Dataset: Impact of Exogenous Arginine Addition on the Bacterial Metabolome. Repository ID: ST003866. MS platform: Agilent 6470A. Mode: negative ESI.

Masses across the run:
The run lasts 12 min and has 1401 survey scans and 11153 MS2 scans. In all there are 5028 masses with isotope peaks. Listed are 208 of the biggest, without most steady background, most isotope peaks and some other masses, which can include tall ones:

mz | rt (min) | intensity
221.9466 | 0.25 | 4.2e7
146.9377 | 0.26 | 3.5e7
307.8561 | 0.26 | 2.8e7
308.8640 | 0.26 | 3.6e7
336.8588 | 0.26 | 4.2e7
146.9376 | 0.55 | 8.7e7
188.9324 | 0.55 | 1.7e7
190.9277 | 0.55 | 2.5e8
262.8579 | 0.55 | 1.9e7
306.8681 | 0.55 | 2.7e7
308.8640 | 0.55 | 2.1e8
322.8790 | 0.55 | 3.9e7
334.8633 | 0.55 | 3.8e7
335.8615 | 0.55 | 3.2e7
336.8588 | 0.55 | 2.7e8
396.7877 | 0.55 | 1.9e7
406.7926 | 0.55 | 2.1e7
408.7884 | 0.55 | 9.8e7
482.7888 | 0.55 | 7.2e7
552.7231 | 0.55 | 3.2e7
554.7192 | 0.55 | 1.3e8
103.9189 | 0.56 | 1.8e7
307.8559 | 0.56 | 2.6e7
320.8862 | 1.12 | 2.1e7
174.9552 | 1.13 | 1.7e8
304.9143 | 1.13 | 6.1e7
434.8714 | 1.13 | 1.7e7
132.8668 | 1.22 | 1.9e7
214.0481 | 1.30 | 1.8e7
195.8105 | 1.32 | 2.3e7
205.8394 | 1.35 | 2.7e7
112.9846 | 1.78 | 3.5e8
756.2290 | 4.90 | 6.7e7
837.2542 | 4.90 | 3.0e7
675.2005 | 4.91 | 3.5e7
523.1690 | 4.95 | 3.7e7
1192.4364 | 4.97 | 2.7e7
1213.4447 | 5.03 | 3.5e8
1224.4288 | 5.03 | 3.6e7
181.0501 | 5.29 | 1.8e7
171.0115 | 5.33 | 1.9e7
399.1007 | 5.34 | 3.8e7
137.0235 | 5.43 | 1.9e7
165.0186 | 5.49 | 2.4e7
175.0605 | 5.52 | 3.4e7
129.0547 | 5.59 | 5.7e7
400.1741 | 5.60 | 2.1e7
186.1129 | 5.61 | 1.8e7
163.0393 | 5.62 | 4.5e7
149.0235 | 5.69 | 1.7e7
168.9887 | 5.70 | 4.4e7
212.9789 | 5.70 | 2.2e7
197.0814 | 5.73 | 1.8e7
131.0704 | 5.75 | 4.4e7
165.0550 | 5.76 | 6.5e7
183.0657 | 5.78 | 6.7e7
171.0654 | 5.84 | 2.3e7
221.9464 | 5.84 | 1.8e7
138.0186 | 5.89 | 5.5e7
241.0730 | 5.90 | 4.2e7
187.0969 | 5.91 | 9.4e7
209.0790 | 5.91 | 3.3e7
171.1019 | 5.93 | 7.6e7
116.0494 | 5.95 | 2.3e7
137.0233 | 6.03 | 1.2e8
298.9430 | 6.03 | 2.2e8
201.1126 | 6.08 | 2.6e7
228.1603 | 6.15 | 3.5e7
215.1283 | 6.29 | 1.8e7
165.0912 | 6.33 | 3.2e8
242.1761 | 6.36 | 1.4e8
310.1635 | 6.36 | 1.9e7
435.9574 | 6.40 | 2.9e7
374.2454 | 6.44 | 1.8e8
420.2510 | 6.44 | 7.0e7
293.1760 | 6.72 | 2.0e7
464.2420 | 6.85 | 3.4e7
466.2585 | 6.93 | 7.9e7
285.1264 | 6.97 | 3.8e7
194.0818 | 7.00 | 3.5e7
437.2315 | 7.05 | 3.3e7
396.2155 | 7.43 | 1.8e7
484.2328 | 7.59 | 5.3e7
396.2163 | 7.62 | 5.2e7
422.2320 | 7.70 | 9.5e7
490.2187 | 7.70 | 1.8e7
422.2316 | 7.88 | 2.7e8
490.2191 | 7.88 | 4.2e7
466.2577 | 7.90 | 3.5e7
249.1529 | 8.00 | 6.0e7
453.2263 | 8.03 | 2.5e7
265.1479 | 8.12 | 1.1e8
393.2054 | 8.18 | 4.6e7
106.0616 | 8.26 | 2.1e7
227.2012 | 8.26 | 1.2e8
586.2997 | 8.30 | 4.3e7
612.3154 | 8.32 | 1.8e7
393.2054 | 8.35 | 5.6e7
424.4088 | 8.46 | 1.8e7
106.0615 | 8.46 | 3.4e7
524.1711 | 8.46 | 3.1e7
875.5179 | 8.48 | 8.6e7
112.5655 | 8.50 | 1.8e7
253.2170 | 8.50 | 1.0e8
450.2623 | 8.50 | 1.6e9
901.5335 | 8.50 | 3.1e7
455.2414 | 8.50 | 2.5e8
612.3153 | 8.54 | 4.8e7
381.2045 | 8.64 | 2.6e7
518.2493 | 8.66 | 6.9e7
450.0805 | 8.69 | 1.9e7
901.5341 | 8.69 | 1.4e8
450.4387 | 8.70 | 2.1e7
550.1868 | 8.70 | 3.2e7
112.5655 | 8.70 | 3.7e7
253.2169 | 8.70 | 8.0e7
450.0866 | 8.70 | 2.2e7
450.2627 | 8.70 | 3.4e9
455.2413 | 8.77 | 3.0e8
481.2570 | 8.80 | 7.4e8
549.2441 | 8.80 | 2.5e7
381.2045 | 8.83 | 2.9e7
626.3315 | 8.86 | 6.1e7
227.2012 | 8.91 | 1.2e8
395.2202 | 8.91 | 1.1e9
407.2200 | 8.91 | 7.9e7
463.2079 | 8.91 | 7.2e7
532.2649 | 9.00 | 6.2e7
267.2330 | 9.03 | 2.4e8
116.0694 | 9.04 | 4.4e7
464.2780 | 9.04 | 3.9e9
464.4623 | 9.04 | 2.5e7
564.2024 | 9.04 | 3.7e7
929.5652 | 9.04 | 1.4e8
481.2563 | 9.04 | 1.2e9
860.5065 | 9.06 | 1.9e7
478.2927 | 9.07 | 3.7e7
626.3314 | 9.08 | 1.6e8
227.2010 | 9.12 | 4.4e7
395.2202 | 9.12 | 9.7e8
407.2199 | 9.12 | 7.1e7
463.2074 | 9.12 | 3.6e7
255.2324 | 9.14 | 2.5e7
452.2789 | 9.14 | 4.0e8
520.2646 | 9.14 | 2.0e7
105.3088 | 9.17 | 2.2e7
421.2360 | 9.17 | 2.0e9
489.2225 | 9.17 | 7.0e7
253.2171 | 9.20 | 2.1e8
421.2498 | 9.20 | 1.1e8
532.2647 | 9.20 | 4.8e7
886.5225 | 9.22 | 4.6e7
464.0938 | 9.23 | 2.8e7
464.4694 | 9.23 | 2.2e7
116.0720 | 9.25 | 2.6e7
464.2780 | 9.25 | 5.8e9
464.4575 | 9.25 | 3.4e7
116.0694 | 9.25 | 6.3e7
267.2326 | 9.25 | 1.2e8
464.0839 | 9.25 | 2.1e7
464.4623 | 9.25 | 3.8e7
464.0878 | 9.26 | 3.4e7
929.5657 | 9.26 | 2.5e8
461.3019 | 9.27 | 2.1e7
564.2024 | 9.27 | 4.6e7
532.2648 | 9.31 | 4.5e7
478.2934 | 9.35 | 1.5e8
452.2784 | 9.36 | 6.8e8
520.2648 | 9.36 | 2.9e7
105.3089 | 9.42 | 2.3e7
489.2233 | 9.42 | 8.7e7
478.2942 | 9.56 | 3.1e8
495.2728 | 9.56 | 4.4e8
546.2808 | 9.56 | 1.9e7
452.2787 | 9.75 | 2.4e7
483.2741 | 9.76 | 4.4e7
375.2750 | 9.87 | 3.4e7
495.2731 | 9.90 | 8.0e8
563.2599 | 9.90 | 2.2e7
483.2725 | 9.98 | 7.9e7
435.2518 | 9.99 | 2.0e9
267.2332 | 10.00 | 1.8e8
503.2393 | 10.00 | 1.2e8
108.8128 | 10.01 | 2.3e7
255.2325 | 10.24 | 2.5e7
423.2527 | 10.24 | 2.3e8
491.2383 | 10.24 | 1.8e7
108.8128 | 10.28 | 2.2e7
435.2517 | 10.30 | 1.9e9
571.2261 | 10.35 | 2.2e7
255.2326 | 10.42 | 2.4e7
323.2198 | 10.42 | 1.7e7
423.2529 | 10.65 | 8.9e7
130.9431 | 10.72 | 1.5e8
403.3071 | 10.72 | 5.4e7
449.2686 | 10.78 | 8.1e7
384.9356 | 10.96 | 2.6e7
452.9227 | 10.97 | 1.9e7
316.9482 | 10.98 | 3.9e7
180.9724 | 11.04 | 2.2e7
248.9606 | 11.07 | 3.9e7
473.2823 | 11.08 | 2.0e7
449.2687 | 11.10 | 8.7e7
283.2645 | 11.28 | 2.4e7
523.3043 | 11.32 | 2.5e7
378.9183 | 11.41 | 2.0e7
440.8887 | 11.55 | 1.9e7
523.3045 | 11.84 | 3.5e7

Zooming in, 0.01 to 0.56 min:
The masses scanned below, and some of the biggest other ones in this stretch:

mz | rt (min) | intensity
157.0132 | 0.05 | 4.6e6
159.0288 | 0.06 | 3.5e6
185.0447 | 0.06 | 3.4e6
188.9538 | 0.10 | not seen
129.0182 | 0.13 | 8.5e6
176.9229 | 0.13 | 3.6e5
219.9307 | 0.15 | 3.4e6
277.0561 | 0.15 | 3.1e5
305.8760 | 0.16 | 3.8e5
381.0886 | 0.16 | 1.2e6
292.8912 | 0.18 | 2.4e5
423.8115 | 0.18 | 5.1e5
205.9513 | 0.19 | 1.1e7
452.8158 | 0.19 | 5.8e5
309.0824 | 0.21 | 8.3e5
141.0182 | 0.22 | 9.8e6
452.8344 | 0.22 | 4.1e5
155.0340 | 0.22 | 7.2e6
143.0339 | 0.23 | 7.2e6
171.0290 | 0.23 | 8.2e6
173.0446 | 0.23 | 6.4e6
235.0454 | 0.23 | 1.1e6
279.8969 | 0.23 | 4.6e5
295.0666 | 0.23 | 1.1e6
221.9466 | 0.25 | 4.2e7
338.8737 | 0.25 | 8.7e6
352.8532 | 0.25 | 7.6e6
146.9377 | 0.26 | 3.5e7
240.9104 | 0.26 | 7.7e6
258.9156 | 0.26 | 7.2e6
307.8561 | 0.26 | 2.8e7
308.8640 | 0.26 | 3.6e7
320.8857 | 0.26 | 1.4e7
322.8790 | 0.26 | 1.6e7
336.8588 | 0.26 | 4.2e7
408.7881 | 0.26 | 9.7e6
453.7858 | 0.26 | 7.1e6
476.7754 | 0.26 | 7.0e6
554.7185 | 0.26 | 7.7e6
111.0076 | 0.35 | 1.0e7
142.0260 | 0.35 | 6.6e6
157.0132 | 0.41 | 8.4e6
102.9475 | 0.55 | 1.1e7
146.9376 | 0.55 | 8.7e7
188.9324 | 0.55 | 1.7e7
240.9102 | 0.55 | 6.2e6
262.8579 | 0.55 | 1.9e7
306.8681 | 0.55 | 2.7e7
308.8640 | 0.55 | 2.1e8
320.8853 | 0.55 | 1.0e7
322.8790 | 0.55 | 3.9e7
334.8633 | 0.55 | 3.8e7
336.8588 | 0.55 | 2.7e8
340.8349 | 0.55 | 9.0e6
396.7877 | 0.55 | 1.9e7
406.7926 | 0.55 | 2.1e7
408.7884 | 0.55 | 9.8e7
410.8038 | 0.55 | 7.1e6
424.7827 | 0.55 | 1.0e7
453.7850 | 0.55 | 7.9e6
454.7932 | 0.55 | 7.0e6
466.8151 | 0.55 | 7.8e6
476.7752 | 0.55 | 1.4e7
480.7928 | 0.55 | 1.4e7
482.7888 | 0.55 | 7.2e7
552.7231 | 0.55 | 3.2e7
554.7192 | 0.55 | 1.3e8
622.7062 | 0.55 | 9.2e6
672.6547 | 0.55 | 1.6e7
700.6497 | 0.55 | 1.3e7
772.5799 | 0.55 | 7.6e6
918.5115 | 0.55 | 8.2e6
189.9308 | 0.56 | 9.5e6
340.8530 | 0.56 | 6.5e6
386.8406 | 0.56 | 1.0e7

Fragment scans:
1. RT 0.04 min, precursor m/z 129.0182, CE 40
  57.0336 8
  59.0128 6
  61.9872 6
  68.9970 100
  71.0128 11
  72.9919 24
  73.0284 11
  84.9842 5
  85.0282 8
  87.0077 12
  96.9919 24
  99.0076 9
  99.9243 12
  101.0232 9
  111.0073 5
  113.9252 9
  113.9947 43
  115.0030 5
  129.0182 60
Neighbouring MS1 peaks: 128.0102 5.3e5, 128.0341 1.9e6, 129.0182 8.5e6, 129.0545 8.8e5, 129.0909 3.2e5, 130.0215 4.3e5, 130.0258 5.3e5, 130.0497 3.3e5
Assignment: Peaks explained: 96.9919 C4HO3-, 87.0077 C3H3O3-, 72.9919 C2HO3-, 68.9970 C3HO2-. Ion formula C5H5O4-; adduct and structure open. Estimated probability 0.91.

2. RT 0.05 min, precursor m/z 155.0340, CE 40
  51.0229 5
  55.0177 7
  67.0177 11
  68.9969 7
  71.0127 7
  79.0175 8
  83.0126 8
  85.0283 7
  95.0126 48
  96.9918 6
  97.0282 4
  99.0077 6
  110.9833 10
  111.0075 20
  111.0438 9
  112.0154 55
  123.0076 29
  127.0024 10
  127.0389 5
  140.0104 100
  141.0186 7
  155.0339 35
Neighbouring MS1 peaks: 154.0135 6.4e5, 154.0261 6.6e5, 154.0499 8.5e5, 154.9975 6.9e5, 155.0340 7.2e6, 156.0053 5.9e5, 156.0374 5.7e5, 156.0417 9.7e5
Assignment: Assigned ions: 127.0024 C5H3O4-, 111.0075 C5H3O3-, 95.0126 C5H3O2-, 67.0177 C4H3O-. Ion formula C7H7O4-; adduct and structure open. Estimated probability 0.92.

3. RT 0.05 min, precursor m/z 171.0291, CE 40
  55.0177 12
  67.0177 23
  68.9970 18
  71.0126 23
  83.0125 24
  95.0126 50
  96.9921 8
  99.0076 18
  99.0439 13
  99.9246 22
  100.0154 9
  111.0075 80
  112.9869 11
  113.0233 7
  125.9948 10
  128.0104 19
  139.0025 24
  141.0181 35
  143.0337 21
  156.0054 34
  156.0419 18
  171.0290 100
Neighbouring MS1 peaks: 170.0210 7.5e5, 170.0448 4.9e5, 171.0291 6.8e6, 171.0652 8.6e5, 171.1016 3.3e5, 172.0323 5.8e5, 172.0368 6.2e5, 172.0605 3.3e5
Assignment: Assigned product ions: 141.0181 C6H5O4-, 111.0075 C5H3O3-, 95.0126 C5H3O2-, 83.0125 C4H3O2-. Ion formula C7H7O5-; adduct and structure open. Estimated probability 0.91.

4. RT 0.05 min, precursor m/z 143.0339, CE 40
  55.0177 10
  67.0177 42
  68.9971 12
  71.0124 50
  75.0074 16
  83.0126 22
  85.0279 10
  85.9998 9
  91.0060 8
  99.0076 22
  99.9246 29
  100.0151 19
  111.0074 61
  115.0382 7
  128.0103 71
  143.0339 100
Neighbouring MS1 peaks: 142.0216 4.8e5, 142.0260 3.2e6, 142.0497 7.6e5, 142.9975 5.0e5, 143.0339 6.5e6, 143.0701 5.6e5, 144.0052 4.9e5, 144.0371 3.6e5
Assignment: Fragment formulas: 111.0074 C5H3O3-, 71.0124 C3H3O2-. Ion formula C6H7O4-; adduct and structure open. Estimated probability 0.91.

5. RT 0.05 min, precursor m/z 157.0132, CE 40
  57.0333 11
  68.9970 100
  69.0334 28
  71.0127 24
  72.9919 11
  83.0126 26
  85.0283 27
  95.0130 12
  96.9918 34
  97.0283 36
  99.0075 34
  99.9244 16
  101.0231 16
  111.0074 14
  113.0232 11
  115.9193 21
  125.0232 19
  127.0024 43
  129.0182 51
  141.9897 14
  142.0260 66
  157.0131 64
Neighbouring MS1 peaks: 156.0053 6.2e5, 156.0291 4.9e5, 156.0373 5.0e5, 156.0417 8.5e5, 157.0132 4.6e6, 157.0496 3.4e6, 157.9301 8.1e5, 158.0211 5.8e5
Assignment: Fragments: 129.0182 C5H5O4-, 127.0024 C5H3O4-, 68.9970 C3HO2-. Ion formula C6H5O5-; adduct and structure open. Estimated probability 0.91.

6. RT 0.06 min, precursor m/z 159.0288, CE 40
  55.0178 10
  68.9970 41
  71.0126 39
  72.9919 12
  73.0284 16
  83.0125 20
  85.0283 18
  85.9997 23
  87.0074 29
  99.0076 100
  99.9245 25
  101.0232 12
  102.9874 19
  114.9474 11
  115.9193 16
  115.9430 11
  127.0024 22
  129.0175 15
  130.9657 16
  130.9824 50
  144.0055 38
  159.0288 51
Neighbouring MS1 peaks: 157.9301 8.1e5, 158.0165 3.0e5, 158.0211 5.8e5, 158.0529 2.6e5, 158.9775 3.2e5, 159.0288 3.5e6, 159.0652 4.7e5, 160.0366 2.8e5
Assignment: Peaks explained: 99.0076 C4H3O3-, 71.0126 C3H3O2-, 68.9970 C3HO2-. Ion formula C6H7O5-; adduct and structure open. Estimated probability 0.92.

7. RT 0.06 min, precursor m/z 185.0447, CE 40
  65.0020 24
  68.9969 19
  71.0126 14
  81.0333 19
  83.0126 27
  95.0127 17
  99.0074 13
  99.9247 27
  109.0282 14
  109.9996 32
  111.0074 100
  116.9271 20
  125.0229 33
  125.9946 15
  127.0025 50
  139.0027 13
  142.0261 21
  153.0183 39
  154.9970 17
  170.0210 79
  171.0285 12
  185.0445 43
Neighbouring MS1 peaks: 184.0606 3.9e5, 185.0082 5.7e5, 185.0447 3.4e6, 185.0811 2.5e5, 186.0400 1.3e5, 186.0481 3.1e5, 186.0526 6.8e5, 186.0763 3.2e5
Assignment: Tentative composition C8H9O5-. Estimated probability 0.77.

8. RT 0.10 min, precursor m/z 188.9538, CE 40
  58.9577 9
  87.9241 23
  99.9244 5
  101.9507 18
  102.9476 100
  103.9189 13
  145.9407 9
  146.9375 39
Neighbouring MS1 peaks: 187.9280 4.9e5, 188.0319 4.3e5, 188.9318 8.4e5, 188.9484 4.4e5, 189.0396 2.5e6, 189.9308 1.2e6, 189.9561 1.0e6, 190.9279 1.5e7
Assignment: Reads as inorganic or metal-containing ion. Estimated probability 0.80.

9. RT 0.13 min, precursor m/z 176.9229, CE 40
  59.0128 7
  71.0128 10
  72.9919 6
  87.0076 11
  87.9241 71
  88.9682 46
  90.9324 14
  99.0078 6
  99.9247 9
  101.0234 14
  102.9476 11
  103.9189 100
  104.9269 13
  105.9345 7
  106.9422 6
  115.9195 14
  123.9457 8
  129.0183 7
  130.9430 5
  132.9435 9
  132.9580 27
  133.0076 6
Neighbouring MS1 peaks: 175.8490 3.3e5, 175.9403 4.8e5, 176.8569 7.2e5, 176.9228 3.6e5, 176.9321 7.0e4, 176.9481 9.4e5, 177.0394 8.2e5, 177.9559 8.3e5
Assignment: Reads as inorganic or metal-containing ion. Estimated probability 0.65. The spectrum may be mixed.

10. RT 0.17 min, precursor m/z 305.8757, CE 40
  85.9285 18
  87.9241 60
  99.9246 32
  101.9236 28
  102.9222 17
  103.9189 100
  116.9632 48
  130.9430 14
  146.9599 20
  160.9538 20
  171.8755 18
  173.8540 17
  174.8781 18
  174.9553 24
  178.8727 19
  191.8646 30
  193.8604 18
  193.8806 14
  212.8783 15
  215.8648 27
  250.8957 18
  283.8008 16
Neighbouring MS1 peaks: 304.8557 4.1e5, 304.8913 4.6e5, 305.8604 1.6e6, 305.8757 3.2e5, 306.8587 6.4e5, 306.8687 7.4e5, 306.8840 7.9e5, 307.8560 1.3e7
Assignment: Reads as inorganic or metal-containing ion. Estimated probability 0.80. The spectrum may be mixed.

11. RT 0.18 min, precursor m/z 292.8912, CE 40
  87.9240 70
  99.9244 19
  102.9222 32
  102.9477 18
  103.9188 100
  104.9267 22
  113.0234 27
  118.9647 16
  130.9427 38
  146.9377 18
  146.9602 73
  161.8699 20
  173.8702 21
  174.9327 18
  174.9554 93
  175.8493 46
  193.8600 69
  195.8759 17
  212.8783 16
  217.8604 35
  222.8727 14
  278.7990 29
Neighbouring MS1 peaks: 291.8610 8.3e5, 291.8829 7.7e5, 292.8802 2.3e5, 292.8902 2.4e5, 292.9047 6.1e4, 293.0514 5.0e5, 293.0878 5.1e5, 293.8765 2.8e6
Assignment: Reads as inorganic or metal-containing ion. Estimated probability 0.65. The spectrum may be mixed.

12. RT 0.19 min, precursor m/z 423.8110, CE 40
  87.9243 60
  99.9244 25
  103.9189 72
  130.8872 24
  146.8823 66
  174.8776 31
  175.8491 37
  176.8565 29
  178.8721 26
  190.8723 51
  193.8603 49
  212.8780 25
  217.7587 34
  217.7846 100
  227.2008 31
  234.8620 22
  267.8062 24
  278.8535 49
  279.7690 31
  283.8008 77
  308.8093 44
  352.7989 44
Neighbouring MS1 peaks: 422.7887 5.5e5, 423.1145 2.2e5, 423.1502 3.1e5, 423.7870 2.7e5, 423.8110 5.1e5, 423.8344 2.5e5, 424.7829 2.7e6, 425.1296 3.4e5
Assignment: Reads as inorganic or metal-containing ion. Estimated probability 0.80. The spectrum may be mixed.

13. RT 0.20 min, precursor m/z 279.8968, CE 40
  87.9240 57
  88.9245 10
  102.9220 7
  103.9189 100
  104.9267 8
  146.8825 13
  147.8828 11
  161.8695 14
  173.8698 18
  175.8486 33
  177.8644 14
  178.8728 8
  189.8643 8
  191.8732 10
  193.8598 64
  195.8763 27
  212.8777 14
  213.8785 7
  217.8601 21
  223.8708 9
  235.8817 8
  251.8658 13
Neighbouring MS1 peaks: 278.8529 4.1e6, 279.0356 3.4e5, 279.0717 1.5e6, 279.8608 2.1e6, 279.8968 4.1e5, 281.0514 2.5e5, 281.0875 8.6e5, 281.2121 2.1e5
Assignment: Reads as inorganic or metal-containing ion. Estimated probability 0.65. The spectrum may be mixed.

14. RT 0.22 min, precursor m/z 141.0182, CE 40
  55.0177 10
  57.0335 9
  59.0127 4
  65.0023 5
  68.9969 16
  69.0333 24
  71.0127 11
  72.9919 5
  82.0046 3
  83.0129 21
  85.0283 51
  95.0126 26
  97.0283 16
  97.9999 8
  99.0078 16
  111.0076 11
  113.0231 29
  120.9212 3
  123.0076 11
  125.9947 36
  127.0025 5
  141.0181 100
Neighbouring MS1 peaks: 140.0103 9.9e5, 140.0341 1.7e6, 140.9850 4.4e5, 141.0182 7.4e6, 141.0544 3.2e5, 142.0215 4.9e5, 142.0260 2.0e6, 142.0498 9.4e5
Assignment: Fragment formulas: 113.0231 C5H5O3-, 95.0126 C5H3O2-, 85.0283 C4H5O2-, 83.0129 C4H3O2-, 69.0333 C4H5O-, 68.9969 C3HO2-. Ion formula C6H5O4-; adduct and structure open. Estimated probability 1.00.

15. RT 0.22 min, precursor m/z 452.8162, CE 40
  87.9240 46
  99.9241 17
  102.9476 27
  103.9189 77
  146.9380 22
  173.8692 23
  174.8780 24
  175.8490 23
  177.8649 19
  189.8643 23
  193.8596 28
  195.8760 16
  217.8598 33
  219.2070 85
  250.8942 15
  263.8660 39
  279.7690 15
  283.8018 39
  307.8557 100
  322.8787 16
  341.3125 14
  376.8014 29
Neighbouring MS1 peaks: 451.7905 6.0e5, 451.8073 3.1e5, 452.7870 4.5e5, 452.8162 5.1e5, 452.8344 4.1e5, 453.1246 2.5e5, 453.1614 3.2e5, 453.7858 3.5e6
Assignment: Reads as inorganic or metal-containing ion. Estimated probability 0.80. The spectrum may be mixed.

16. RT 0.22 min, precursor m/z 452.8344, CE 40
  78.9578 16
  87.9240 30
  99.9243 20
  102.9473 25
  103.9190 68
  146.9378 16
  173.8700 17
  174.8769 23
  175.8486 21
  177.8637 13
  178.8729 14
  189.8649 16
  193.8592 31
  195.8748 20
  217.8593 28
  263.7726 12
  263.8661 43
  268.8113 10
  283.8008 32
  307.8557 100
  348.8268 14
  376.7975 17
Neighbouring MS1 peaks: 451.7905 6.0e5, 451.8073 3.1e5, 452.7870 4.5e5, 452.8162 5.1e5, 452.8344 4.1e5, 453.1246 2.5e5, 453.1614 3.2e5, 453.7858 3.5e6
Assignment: Reads as inorganic or metal-containing ion. Estimated probability 0.80. The spectrum may be mixed.

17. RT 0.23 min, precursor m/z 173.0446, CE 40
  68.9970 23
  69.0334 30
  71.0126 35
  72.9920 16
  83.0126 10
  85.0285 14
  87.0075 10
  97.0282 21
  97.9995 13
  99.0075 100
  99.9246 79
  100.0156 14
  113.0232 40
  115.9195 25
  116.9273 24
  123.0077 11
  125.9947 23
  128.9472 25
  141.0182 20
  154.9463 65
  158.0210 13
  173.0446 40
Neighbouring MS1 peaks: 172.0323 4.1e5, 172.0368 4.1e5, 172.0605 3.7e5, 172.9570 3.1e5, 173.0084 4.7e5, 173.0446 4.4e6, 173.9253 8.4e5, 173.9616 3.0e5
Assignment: Assigned ions: 113.0232 C5H5O3-, 99.0075 C4H3O3-, 71.0126 C3H3O2-, 69.0334 C4H5O-. Tentative composition C7H9O5-. Estimated probability 0.75.

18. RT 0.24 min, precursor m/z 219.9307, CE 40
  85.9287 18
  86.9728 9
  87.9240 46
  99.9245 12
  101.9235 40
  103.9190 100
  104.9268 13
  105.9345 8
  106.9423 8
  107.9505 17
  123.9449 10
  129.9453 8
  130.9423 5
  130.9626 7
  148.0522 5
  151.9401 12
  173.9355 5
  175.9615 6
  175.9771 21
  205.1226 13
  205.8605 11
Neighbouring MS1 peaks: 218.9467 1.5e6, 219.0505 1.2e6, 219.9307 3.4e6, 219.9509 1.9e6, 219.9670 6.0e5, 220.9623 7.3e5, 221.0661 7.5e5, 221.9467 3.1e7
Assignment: Reads as inorganic or metal-containing ion. Estimated probability 0.80. The spectrum may be mixed.

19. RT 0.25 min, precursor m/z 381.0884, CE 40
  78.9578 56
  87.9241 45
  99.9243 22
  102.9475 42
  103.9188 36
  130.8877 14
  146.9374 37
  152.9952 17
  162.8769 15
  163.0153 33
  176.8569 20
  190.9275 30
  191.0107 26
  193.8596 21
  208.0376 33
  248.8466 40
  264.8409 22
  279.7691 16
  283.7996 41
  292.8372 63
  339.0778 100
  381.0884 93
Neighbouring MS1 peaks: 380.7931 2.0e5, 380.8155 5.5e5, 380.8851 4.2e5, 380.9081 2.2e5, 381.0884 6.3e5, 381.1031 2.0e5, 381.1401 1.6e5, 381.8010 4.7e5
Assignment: Fragment formulas: 339.0778 C11H20N2O6PS-, 78.9578 O3P-. Tentative composition C13H22N2O7PS-. Much of the strong signal is not assigned to this ion. The spectrum may be mixed.

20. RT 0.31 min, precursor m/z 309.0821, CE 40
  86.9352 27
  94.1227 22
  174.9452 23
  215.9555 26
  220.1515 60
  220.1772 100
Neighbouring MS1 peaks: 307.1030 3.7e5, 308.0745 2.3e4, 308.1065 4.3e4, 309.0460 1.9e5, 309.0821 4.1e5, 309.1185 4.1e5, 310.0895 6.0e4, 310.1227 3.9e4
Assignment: Tentative composition C11H17O10-. This ion alone may not settle the call. Much of the strong signal is not assigned to this ion. The spectrum may be mixed.

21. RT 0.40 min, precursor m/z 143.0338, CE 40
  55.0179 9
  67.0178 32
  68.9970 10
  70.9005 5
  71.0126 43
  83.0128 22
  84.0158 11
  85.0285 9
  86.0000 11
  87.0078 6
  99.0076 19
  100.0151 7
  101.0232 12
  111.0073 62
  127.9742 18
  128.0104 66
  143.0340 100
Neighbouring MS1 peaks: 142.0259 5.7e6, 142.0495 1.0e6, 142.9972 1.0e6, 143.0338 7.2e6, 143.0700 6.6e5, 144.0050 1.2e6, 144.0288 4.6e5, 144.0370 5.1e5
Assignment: Ion formula C6H7O4-; adduct and structure open. Estimated probability 0.91.

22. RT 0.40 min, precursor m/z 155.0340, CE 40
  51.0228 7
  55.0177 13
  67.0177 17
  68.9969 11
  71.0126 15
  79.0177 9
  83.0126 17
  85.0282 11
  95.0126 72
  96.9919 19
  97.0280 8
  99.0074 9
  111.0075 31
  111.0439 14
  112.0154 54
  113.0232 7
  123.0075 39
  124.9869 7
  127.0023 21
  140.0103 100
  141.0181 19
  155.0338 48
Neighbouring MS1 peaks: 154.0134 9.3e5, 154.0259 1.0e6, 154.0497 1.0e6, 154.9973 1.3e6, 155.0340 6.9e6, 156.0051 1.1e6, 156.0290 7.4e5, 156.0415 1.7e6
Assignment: Fragments: 127.0023 C5H3O4-, 111.0075 C5H3O3-, 95.0126 C5H3O2-. Ion formula C7H7O4-; adduct and structure open. Estimated probability 0.92.

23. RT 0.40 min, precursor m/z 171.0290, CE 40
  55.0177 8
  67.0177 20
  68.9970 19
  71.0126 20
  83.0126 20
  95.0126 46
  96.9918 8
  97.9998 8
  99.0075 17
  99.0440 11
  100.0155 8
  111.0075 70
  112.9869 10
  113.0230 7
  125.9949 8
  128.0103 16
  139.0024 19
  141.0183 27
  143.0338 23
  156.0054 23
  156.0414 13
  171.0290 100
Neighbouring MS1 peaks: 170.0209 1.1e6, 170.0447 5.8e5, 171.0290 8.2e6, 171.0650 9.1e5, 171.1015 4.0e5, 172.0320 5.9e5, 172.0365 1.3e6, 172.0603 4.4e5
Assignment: Assigned product ions: 141.0183 C6H5O4-, 111.0075 C5H3O3-, 95.0126 C5H3O2-. Ion formula C7H7O5-; adduct and structure open. Estimated probability 0.91.

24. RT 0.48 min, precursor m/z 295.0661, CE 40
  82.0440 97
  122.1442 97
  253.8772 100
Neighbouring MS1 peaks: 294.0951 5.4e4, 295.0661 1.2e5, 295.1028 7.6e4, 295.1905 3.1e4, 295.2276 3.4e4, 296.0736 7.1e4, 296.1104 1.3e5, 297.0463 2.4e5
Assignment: Tentative composition C10H15O10-. This ion alone may not settle the call. Much of the strong signal is not assigned to this ion. The spectrum may be mixed.

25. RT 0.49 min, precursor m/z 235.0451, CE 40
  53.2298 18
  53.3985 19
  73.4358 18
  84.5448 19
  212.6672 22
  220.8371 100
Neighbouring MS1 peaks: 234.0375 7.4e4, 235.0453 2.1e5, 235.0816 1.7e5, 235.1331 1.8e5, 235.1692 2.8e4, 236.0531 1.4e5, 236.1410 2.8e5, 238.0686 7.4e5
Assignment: Tentative composition C8H11O8-. This ion alone may not settle the call. Much of the strong signal is not assigned to this ion. The spectrum may be mixed.

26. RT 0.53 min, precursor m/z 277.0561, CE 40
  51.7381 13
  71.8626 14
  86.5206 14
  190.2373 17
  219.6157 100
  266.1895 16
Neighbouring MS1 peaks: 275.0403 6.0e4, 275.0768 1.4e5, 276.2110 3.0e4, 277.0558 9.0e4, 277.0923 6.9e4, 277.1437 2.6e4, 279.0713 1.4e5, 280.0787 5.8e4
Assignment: Tentative composition C10H13O9-. This ion alone may not settle the call. Much of the strong signal is not assigned to this ion. The spectrum may be mixed.

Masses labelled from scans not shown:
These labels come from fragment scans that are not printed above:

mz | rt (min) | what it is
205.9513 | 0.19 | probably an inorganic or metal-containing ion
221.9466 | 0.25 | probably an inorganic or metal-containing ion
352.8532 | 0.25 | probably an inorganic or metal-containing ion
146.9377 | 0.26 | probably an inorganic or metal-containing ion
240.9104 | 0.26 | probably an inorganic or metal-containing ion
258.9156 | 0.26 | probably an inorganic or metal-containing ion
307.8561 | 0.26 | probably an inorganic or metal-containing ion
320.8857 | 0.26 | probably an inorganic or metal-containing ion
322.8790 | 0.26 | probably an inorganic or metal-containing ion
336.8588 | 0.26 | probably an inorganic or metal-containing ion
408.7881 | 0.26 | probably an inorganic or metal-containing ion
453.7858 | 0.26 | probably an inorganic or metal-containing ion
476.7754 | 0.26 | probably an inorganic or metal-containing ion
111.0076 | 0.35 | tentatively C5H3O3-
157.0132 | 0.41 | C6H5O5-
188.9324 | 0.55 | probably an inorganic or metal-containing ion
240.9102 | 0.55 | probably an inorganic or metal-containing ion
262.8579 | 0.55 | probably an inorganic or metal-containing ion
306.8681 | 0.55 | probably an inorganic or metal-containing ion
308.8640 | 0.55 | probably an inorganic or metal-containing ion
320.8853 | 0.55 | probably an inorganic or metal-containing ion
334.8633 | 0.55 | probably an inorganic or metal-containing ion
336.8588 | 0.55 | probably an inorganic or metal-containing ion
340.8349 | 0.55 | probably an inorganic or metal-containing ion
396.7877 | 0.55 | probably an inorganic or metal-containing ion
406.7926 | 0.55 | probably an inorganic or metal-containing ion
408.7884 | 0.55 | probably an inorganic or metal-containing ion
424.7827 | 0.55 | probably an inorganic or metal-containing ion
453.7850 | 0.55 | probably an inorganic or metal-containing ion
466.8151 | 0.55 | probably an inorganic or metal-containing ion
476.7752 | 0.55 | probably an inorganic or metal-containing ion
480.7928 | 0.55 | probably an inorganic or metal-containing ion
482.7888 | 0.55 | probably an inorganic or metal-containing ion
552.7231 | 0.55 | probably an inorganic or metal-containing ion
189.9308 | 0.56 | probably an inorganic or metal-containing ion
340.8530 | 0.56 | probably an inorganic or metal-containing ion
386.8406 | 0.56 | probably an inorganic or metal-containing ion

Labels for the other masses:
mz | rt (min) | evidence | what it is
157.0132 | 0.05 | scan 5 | C6H5O5-
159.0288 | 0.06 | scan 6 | C6H7O5-
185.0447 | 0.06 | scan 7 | tentatively C8H9O5-
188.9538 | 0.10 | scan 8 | probably an inorganic or metal-containing ion (not in the survey scan, so doubtful)
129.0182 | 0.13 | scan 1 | C5H5O4-
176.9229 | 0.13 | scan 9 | probably an inorganic or metal-containing ion
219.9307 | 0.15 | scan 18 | probably an inorganic or metal-containing ion
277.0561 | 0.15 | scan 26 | tentatively C10H13O9- (the spectrum may be mixed)
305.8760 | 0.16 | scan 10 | probably an inorganic or metal-containing ion
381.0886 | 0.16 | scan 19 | tentatively C13H22N2O7PS- (the spectrum may be mixed)
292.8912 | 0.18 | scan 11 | probably an inorganic or metal-containing ion
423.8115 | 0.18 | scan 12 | probably an inorganic or metal-containing ion
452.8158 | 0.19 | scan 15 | probably an inorganic or metal-containing ion
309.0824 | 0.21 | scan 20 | tentatively C11H17O10- (the spectrum may be mixed)
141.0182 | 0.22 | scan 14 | C6H5O4-
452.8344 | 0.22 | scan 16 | probably an inorganic or metal-containing ion
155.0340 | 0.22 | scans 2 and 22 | C7H7O4-
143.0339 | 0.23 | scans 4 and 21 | C6H7O4-
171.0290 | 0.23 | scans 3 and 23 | C7H7O5-
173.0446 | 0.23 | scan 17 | tentatively C7H9O5-
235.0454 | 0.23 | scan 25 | tentatively C8H11O8- (the spectrum may be mixed)
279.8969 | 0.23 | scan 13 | probably an inorganic or metal-containing ion
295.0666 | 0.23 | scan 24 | tentatively C10H15O10- (the spectrum may be mixed)
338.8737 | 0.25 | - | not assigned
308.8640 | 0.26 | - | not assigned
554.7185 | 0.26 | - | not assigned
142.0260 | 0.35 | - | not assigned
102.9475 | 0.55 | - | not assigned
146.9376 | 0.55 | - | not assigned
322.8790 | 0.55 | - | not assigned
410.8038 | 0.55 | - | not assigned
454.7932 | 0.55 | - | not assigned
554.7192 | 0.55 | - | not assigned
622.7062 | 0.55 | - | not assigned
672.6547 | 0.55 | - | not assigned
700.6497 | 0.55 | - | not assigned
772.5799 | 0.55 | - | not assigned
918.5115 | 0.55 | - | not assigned